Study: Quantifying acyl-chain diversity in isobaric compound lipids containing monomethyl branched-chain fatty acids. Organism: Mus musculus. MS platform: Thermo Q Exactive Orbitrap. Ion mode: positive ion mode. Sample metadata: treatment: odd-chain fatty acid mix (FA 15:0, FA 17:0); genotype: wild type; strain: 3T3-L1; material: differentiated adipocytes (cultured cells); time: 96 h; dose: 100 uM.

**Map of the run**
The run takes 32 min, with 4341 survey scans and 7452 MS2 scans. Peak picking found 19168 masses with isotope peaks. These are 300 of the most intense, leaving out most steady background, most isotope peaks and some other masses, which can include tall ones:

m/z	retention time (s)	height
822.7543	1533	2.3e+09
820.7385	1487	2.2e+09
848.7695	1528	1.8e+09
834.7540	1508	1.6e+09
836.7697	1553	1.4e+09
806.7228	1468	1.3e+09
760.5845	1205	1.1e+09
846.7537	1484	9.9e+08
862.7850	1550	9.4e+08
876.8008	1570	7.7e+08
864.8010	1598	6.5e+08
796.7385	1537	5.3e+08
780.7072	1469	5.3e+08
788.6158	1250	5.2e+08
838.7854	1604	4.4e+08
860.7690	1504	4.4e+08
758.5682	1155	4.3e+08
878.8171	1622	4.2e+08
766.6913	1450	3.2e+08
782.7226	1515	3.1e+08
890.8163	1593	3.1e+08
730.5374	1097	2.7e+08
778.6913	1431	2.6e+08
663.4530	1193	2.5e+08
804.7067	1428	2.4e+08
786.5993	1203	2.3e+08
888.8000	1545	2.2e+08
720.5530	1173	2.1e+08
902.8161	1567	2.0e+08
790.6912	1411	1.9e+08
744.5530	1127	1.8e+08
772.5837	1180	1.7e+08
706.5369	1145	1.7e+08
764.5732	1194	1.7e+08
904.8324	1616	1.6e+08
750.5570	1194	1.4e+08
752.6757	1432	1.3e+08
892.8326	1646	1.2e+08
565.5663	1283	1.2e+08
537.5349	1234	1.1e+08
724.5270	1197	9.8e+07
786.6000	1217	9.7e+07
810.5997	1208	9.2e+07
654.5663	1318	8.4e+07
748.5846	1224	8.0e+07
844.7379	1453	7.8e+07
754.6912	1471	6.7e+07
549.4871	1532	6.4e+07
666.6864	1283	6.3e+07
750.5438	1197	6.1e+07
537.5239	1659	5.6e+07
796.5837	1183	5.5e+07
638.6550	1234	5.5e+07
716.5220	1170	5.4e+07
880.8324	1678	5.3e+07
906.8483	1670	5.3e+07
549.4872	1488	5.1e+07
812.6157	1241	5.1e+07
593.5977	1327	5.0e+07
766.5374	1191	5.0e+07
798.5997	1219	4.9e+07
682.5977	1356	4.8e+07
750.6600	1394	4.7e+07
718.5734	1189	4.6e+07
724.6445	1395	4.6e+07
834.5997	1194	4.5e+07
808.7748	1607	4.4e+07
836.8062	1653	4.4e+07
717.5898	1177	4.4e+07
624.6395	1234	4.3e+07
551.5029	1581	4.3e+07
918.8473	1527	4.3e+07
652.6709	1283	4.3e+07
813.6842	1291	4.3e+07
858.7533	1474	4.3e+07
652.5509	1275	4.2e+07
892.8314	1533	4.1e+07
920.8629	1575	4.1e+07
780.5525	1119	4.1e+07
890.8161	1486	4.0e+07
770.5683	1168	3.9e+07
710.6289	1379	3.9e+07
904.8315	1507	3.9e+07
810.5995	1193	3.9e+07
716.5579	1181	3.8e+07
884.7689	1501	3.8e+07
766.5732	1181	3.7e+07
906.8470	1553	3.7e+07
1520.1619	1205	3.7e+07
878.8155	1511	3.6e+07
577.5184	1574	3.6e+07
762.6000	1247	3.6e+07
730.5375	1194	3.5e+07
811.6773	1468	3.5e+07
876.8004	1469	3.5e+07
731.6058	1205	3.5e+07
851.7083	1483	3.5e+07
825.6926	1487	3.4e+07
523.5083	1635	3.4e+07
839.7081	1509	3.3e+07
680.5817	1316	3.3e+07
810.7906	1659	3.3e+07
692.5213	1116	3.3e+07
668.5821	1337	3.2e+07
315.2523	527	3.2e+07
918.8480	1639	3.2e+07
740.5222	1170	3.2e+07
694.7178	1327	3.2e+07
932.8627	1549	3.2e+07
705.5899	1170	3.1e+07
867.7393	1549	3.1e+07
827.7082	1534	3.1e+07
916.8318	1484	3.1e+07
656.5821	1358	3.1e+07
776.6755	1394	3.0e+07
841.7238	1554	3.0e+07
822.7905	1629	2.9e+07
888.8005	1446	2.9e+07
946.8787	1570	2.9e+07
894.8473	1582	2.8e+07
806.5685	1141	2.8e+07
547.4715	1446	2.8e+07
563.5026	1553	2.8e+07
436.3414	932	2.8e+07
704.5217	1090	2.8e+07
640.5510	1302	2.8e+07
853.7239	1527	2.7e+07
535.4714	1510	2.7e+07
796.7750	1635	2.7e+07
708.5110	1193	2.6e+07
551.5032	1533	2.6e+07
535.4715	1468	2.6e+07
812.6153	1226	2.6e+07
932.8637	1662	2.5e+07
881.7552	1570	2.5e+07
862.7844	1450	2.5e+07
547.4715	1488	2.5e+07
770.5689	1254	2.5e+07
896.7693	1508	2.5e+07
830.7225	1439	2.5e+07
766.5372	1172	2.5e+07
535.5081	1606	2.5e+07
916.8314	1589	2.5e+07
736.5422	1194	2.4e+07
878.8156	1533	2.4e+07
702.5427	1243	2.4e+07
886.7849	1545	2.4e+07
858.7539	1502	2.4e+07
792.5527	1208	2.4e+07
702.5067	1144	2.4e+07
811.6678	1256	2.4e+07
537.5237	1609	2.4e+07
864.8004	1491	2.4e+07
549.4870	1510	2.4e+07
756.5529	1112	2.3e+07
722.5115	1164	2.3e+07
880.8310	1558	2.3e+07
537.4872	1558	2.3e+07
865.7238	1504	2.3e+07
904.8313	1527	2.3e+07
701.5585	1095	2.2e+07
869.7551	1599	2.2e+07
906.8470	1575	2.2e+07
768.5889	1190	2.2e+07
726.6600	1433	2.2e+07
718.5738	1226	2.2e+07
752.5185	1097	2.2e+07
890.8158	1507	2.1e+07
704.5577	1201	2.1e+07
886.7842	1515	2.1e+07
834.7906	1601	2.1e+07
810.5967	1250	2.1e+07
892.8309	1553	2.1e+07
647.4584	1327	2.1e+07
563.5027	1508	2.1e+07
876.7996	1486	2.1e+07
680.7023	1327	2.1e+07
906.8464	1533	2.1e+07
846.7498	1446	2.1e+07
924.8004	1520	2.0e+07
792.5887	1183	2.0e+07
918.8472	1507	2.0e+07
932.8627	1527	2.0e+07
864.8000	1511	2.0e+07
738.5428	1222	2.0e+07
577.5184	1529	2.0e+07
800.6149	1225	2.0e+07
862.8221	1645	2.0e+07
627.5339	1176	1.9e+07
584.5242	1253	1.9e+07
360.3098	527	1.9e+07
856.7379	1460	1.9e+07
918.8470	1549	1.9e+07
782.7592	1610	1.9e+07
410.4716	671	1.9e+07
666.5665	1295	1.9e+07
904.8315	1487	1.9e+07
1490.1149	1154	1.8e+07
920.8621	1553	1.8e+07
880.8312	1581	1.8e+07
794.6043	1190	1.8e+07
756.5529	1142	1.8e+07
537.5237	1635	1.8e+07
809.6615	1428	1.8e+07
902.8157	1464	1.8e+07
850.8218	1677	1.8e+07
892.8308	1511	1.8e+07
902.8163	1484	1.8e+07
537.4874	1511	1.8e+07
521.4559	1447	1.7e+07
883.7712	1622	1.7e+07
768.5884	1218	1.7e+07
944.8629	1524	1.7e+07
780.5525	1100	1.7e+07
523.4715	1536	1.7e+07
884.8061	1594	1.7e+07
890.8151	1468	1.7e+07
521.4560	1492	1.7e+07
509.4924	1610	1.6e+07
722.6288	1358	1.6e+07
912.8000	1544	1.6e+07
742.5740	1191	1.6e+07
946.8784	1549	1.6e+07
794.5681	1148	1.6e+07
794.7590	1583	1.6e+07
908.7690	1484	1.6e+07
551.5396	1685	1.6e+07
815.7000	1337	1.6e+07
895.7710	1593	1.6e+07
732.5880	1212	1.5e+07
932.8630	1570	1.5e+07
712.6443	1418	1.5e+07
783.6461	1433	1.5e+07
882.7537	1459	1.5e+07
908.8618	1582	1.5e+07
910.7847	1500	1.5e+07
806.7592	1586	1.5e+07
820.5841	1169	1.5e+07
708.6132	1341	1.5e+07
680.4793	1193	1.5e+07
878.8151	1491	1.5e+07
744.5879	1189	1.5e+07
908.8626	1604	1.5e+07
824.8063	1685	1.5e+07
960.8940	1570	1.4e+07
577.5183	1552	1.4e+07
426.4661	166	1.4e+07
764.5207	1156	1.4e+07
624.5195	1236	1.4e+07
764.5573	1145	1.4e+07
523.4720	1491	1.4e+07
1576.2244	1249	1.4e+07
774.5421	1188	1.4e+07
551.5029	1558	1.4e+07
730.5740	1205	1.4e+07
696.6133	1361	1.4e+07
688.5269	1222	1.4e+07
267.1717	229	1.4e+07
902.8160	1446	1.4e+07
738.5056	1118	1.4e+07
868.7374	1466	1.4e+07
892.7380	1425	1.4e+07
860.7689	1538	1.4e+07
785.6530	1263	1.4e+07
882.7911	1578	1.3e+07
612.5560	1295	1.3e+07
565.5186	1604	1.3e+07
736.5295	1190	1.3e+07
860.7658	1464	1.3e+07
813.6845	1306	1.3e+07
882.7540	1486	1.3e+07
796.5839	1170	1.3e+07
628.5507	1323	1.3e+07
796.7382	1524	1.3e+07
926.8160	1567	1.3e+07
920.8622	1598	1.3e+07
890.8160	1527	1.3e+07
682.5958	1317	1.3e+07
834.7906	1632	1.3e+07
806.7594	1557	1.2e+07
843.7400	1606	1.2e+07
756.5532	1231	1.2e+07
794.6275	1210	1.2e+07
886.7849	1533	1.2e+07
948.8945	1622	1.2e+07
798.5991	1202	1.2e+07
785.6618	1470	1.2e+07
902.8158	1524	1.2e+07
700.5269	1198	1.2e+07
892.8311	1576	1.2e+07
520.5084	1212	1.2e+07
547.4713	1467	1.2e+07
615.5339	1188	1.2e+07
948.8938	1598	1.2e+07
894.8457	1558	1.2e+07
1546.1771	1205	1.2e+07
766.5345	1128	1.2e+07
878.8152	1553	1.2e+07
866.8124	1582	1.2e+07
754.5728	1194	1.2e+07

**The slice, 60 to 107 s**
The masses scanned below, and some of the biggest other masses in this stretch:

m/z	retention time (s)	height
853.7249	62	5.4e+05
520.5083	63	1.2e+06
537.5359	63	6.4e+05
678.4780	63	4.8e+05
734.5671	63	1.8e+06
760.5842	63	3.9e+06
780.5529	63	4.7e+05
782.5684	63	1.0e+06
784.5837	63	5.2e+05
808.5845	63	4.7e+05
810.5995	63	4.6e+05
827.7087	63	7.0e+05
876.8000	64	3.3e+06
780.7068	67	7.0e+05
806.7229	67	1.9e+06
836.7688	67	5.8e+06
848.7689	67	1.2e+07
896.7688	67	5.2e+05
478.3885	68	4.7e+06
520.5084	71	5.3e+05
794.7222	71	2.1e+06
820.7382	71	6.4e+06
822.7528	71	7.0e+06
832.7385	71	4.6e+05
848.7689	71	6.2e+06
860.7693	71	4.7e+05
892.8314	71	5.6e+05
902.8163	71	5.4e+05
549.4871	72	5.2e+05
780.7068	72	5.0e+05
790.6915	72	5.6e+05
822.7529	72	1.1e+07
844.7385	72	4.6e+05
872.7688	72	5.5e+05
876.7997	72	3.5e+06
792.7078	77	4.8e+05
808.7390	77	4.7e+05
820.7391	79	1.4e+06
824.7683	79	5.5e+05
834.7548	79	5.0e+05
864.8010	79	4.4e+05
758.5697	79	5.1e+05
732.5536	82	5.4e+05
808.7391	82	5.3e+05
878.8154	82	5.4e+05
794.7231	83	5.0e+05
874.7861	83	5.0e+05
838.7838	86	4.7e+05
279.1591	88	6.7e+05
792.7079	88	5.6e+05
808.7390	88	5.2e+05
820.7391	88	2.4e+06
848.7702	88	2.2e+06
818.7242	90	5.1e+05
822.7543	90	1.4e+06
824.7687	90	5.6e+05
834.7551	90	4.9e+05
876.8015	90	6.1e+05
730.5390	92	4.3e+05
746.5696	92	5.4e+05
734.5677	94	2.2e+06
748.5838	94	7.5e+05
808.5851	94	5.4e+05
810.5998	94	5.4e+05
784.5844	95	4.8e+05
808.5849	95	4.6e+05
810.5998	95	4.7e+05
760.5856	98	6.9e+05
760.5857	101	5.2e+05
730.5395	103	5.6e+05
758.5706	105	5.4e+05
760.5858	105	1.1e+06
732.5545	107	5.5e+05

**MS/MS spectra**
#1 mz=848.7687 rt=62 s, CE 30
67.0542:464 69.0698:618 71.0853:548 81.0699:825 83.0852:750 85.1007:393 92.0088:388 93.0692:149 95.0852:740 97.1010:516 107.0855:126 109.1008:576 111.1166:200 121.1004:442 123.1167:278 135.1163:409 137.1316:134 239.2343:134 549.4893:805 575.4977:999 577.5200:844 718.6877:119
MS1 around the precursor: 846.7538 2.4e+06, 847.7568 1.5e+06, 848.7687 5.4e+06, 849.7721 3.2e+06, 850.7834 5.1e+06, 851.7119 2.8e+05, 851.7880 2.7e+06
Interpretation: Composition C53H102NO6+; not identified further. (p = 1.00). Likely class: Glycerolipids.
Assigned peaks: 67.0542: C5H7+ | 69.0698: C5H9+ | 71.0853: C5H11+ | 81.0699: C6H9+ | 83.0852: C6H11+ | 85.1007: C6H13+ | 93.0692: C7H9+ | 95.0852: C7H11+ | 97.1010: C7H13+ | 107.0855: C8H11+ | 109.1008: C8H13+ | 111.1166: C8H15+ | 121.1004: C9H13+ | 123.1167: C9H15+ | 135.1163: C10H15+ | 137.1316: C10H17+

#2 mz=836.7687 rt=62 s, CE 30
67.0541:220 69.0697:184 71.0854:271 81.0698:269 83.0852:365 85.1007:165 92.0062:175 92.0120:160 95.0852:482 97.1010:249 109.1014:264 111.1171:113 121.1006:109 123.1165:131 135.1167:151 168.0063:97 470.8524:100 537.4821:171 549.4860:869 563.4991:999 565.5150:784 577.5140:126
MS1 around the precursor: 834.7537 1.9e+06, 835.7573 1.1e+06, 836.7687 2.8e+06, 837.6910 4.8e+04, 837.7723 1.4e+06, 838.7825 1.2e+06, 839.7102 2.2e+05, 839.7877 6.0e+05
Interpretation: [M+NH4]+ of TG 49:1, C52H98O6 (rule-based lipid annotation).
Assigned peaks: 67.0541: C5H7+ | 69.0697: C5H9+ | 71.0854: C5H11+ | 81.0698: C6H9+ | 83.0852: C6H11+ | 85.1007: C6H13+ | 95.0852: C7H11+ | 97.1010: C7H13+ | 109.1014: C8H13+ | 111.1171: C8H15+ | 121.1006: C9H13+ | 123.1165: C9H15+ | 135.1167: C10H15+ | 549.4860: C35H65O4+

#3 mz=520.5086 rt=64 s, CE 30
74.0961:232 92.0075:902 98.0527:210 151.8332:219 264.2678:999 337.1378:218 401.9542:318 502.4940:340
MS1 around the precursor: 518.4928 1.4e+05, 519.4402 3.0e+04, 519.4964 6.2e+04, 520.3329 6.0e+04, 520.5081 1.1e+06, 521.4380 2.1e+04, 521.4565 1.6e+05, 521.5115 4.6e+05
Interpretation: Best ion formula, uncertain: C34H66NO2+. Much of the strong signal is not assigned to this ion.

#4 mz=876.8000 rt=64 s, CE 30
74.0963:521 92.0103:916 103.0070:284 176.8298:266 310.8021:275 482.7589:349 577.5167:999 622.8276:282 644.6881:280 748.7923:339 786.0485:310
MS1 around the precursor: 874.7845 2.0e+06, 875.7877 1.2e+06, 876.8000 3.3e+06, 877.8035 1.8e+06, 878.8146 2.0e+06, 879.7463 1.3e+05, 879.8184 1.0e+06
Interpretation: Best ion formula, uncertain: C55H106NO6+. (p = 0.88). Likely class: Glycerolipids.
Assigned peaks: 577.5167: C37H69O4+

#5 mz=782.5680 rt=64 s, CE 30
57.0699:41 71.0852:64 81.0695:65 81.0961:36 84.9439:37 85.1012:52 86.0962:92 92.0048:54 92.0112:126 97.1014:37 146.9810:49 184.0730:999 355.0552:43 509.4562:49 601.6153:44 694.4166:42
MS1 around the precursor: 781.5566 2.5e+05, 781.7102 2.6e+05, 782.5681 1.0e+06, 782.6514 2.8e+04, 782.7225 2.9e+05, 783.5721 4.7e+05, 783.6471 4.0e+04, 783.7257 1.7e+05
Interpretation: Likely the lipid PC 36:4 (C44H80NO8P, [M+H]+). A better scan would help confirm this. (p = 0.76).
Assigned peaks: 57.0699: C4H9+ | 71.0852: C5H11+ | 81.0695: C6H9+ | 85.1012: C6H13+ | 86.0962: C5H12N+ | 184.0730: C5H15NO4P+ | 509.4562: C32H61O4+

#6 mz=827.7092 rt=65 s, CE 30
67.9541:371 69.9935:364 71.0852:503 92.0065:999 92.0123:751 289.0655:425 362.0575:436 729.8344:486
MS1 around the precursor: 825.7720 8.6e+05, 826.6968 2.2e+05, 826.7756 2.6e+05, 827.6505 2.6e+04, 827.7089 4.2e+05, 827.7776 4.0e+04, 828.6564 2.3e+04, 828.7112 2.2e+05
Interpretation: Composition C51H96NaO6+; not identified further. This ion alone may not settle the call.

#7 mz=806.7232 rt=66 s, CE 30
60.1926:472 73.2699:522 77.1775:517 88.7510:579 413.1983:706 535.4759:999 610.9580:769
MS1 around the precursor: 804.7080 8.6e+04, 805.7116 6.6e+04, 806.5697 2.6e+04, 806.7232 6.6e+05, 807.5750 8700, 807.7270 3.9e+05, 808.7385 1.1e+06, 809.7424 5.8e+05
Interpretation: Best ion formula, uncertain: C50H96NO6+. Much of the strong signal is not assigned to this ion.

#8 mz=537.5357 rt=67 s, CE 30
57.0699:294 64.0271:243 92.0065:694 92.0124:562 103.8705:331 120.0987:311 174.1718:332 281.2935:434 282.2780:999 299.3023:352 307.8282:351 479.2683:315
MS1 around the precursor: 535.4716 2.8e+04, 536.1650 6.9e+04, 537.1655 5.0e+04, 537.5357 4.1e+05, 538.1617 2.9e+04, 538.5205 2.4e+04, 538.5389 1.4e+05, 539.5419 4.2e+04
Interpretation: Best ion formula, uncertain: C34H69N2O2+.

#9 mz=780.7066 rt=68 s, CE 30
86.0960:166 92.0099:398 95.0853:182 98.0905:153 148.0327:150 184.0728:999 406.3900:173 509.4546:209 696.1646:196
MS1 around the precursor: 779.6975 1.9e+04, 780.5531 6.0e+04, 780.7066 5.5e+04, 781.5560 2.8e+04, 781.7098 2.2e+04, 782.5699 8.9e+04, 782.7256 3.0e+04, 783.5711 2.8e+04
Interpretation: Low-mass fragments fit 95.0853 C7H11+, 86.0960 C5H12N+. No formula scored well. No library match. The spectrum may be mixed.

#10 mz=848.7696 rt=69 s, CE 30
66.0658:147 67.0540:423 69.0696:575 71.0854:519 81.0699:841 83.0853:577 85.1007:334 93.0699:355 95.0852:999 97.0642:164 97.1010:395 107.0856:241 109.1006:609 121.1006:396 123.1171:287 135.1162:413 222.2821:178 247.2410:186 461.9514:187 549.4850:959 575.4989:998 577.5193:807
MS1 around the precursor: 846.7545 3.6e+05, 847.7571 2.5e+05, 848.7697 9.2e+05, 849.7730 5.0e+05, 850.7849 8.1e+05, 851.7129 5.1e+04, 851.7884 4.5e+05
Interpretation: triacylglycerol; TG 50:2; C53H98O6; [M+NH4]+.
Assigned peaks: 67.0540: C5H7+ | 69.0696: C5H9+ | 71.0854: C5H11+ | 81.0699: C6H9+ | 83.0853: C6H11+ | 85.1007: C6H13+ | 93.0699: C7H9+ | 95.0852: C7H11+ | 97.0642: C6H9O+ | 97.1010: C7H13+ | 107.0856: C8H11+ | 109.1006: C8H13+ | 121.1006: C9H13+ | 123.1171: C9H15+ | 135.1162: C10H15+ | 247.2410: C18H31+ | 549.4850: C35H65O4+ | 577.5193: C37H69O4+

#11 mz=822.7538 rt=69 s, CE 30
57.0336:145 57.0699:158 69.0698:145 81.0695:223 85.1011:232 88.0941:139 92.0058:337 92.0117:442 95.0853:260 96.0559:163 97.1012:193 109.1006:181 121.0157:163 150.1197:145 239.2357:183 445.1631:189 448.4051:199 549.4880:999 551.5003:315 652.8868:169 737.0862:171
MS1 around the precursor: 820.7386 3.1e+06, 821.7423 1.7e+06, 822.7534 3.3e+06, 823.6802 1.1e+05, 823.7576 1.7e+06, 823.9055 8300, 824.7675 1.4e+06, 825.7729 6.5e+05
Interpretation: [M+NH4]+ of TG 48:1, C51H96O6 (rule-based lipid annotation).
Assigned peaks: 57.0336: C3H5O+ | 57.0699: C4H9+ | 69.0698: C5H9+ | 81.0695: C6H9+ | 85.1011: C6H13+ | 95.0853: C7H11+ | 97.1012: C7H13+ | 109.1006: C8H13+ | 239.2357: C16H31O+ | 448.4051: C33H52+• | 549.4880: C35H65O4+ | 551.5003: C35H67O4+

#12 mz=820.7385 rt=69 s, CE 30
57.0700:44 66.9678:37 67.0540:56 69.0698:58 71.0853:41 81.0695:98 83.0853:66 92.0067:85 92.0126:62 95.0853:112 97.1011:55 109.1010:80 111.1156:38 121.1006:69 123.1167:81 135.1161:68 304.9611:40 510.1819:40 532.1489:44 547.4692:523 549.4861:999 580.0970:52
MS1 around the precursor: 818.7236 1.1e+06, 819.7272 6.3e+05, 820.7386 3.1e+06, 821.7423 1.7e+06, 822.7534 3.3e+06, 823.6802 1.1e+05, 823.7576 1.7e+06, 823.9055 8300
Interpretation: [M+NH4]+ of TG 48:2, C51H94O6 (rule-based lipid annotation).
Assigned peaks: 57.0700: C4H9+ | 67.0540: C5H7+ | 69.0698: C5H9+ | 71.0853: C5H11+ | 81.0695: C6H9+ | 83.0853: C6H11+ | 95.0853: C7H11+ | 97.1011: C7H13+ | 109.1010: C8H13+ | 121.1006: C9H13+ | 123.1167: C9H15+ | 135.1161: C10H15+ | 547.4692: C35H63O4+ | 549.4861: C35H65O4+

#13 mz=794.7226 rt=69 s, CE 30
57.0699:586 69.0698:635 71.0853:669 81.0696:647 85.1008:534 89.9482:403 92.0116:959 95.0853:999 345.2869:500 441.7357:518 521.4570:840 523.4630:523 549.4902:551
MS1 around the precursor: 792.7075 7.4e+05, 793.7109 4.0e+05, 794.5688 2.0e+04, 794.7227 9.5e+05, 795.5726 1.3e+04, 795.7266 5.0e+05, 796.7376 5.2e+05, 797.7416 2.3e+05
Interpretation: Composition C49H96NO6+; not identified further. (p = 1.00). Likely class: Glycerolipids.
Assigned peaks: 57.0699: C4H9+ | 69.0698: C5H9+ | 71.0853: C5H11+ | 81.0696: C6H9+ | 85.1008: C6H13+ | 95.0853: C7H11+ | 521.4570: C33H61O4+

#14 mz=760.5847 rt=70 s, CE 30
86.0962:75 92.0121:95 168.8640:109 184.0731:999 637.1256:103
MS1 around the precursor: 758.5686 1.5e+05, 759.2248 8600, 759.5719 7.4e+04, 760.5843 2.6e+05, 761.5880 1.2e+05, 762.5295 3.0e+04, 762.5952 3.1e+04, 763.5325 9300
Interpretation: Lipid: PC 34:1 (C42H82NO8P, [M+H]+).
Assigned peaks: 86.0962: C5H12N+ | 184.0731: C5H15NO4P+

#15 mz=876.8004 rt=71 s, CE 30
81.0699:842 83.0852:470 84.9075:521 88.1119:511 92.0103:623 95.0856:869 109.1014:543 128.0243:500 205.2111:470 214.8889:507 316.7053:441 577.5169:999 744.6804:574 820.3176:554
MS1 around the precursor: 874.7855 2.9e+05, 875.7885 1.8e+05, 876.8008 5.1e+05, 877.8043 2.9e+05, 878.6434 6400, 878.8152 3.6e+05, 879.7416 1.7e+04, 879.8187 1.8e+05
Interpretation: Composition C55H106NO6+; not identified further. (p = 0.94). Likely class: Glycerolipids.
Assigned peaks: 81.0699: C6H9+ | 83.0852: C6H11+ | 95.0856: C7H11+ | 109.1014: C8H13+ | 577.5169: C37H69O4+

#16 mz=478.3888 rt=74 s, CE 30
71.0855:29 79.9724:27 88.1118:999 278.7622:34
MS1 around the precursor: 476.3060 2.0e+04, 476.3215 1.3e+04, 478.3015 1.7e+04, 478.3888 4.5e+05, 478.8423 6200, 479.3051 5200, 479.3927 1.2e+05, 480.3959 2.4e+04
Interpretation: Composition C29H52NO4+; not identified further. (p = 0.92). Likely class: Steroids and steroid derivatives.
Assigned peaks: 88.1118: C5H14N+

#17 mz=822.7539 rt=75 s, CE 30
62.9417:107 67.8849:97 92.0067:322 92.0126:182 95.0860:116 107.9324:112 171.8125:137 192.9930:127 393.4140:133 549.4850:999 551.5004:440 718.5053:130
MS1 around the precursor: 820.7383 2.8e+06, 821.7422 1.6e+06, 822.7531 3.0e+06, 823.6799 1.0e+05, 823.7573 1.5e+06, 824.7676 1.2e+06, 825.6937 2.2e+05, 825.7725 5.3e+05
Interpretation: Lipid: TG 48:1 (C51H96O6, [M+NH4]+).
Assigned peaks: 95.0860: C7H11+ | 549.4850: C35H65O4+ | 551.5004: C35H67O4+

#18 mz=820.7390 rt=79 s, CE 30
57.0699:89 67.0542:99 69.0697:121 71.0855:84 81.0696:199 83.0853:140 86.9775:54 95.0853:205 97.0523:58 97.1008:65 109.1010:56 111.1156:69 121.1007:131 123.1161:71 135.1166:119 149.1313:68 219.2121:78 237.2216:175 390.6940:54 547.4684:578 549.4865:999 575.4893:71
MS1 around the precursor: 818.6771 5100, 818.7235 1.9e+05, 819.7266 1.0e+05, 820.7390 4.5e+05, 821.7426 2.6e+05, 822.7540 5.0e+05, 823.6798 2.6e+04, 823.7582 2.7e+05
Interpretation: Level 3: TG 48:2 | C51H94O6 | [M+NH4]+.
Assigned peaks: 57.0699: C4H9+ | 67.0542: C5H7+ | 69.0697: C5H9+ | 71.0855: C5H11+ | 81.0696: C6H9+ | 83.0853: C6H11+ | 95.0853: C7H11+ | 97.1008: C7H13+ | 109.1010: C8H13+ | 111.1156: C8H15+ | 121.1007: C9H13+ | 123.1161: C9H15+ | 135.1166: C10H15+ | 149.1313: C11H17+ | 237.2216: C16H29O+ | 549.4865: C35H65O4+

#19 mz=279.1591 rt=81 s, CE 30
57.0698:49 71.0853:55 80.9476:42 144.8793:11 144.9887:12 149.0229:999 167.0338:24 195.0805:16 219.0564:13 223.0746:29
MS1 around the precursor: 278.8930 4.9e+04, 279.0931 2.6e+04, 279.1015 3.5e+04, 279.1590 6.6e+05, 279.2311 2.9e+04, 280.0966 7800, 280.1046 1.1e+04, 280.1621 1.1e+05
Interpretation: Composition C16H23O4+; not identified further. (p = 1.00). Likely class: Benzene and substituted derivatives.
Assigned peaks: 57.0698: C4H9+ | 71.0853: C5H11+ | 149.0229: C8H5O3+

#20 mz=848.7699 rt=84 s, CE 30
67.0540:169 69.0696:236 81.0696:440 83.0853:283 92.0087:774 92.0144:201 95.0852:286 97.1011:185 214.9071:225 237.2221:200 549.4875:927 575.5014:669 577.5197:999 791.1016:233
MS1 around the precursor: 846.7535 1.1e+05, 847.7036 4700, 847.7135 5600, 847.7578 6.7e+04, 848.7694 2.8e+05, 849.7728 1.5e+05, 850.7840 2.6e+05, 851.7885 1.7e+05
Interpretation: [M+NH4]+ of TG 50:2, C53H98O6 (rule-based lipid annotation).
Assigned peaks: 67.0540: C5H7+ | 69.0696: C5H9+ | 81.0696: C6H9+ | 83.0853: C6H11+ | 95.0852: C7H11+ | 97.1011: C7H13+ | 549.4875: C35H65O4+ | 575.5014: C37H67O4+ | 577.5197: C37H69O4+

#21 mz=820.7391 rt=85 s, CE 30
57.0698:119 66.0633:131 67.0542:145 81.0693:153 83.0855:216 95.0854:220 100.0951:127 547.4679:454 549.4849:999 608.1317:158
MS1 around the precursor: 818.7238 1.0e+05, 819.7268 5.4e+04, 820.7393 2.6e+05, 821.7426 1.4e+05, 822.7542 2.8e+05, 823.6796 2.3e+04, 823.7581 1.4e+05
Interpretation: Lipid: TG 48:2 (C51H94O6, [M+NH4]+).
Assigned peaks: 57.0698: C4H9+ | 67.0542: C5H7+ | 81.0693: C6H9+ | 83.0855: C6H11+ | 95.0854: C7H11+ | 549.4849: C35H65O4+

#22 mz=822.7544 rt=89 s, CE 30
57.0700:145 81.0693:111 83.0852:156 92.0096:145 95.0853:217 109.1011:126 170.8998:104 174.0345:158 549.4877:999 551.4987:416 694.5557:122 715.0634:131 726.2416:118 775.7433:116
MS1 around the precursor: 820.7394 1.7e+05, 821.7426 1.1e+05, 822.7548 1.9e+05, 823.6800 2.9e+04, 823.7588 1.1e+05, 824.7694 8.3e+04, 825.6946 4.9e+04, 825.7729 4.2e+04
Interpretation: Level 3: TG 48:1 | C51H96O6 | [M+NH4]+.
Assigned peaks: 57.0700: C4H9+ | 81.0693: C6H9+ | 83.0852: C6H11+ | 95.0853: C7H11+ | 109.1011: C8H13+ | 549.4877: C35H65O4+

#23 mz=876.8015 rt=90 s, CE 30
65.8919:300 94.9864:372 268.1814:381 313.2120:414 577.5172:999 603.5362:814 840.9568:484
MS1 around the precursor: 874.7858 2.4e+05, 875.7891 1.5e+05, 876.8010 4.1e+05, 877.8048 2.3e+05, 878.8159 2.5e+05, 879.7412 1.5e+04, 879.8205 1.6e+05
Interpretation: triacylglycerol; TG 52:2; C55H102O6; [M+NH4]+.
Assigned peaks: 268.1814: C19H24O+• | 577.5172: C37H69O4+

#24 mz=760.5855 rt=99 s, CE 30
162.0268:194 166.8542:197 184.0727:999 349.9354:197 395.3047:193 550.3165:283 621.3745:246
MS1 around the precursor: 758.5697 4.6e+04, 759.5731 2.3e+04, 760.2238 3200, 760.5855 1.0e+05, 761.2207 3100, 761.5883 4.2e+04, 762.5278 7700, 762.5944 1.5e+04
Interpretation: [M+H]+ of PC 34:1, C42H82NO8P (rule-based lipid annotation).
Assigned peaks: 184.0727: C5H15NO4P+

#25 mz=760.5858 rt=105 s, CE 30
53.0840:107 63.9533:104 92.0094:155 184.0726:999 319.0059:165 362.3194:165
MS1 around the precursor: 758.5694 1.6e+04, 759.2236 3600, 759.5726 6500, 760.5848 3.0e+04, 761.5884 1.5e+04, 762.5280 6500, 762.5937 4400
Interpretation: Lipid: PC 34:1 (C42H82NO8P, [M+H]+).
Assigned peaks: 184.0726: C5H15NO4P+

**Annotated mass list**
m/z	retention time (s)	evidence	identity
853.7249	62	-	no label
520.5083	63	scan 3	tentatively C34H66NO2+ (the spectrum may be mixed)
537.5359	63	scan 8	tentatively C34H69N2O2+
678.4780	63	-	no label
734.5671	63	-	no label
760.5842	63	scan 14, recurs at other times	PC 34:1, C42H82NO8P [M+H]+ (perhaps background, or a peak's tail)
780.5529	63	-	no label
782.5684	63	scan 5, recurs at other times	likely PC 36:4, C44H80NO8P [M+H]+ (perhaps background, or a peak's tail)
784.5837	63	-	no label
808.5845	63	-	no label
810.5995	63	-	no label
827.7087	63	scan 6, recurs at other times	probably C51H96NaO6+ (perhaps background, or a peak's tail)
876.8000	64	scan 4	tentatively C55H106NO6+
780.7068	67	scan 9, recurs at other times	no label (perhaps background, or a peak's tail)
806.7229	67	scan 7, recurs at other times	tentatively C50H96NO6+ (the spectrum may be mixed) (perhaps background, or a peak's tail)
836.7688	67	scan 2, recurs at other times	TG 49:1, C52H98O6 [M+NH4]+ (perhaps background, or a peak's tail)
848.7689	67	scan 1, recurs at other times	C53H102NO6+ (perhaps background, or a peak's tail)
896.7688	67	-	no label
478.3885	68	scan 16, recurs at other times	C29H52NO4+ (perhaps background, or a peak's tail)
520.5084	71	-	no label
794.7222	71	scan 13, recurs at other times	C49H96NO6+ (perhaps background, or a peak's tail)
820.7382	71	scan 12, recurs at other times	TG 48:2, C51H94O6 [M+NH4]+ (perhaps background, or a peak's tail)
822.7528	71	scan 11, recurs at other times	TG 48:1, C51H96O6 [M+NH4]+ (perhaps background, or a peak's tail)
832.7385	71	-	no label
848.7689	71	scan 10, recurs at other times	TG 50:2, C53H98O6 [M+NH4]+ (perhaps background, or a peak's tail)
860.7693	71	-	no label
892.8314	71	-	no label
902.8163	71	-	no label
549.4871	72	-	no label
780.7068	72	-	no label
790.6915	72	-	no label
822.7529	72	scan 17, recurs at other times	TG 48:1, C51H96O6 [M+NH4]+ (perhaps background, or a peak's tail)
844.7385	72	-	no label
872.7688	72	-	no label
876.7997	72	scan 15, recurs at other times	C55H106NO6+ (perhaps background, or a peak's tail)
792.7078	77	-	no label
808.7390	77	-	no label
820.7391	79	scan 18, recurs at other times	TG 48:2, C51H94O6 [M+NH4]+ (perhaps background, or a peak's tail)
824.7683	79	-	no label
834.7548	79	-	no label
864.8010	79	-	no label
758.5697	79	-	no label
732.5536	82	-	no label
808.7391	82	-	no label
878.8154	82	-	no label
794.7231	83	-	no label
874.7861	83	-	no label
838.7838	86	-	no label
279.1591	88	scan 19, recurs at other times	C16H23O4+ (perhaps background, or a peak's tail)
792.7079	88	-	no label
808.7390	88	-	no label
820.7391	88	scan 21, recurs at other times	TG 48:2, C51H94O6 [M+NH4]+ (perhaps background, or a peak's tail)
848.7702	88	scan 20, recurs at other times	TG 50:2, C53H98O6 [M+NH4]+ (perhaps background, or a peak's tail)
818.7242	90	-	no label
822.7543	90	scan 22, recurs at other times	TG 48:1, C51H96O6 [M+NH4]+ (perhaps background, or a peak's tail)
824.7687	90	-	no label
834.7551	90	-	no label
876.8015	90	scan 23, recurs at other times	TG 52:2, C55H102O6 [M+NH4]+ (perhaps background, or a peak's tail)
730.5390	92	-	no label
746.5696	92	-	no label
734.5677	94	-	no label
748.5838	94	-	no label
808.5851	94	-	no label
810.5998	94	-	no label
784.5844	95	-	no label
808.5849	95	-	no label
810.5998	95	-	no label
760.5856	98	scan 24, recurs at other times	PC 34:1, C42H82NO8P [M+H]+ (perhaps background, or a peak's tail)
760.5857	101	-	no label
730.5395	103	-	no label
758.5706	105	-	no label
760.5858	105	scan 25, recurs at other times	PC 34:1, C42H82NO8P [M+H]+ (perhaps background, or a peak's tail)
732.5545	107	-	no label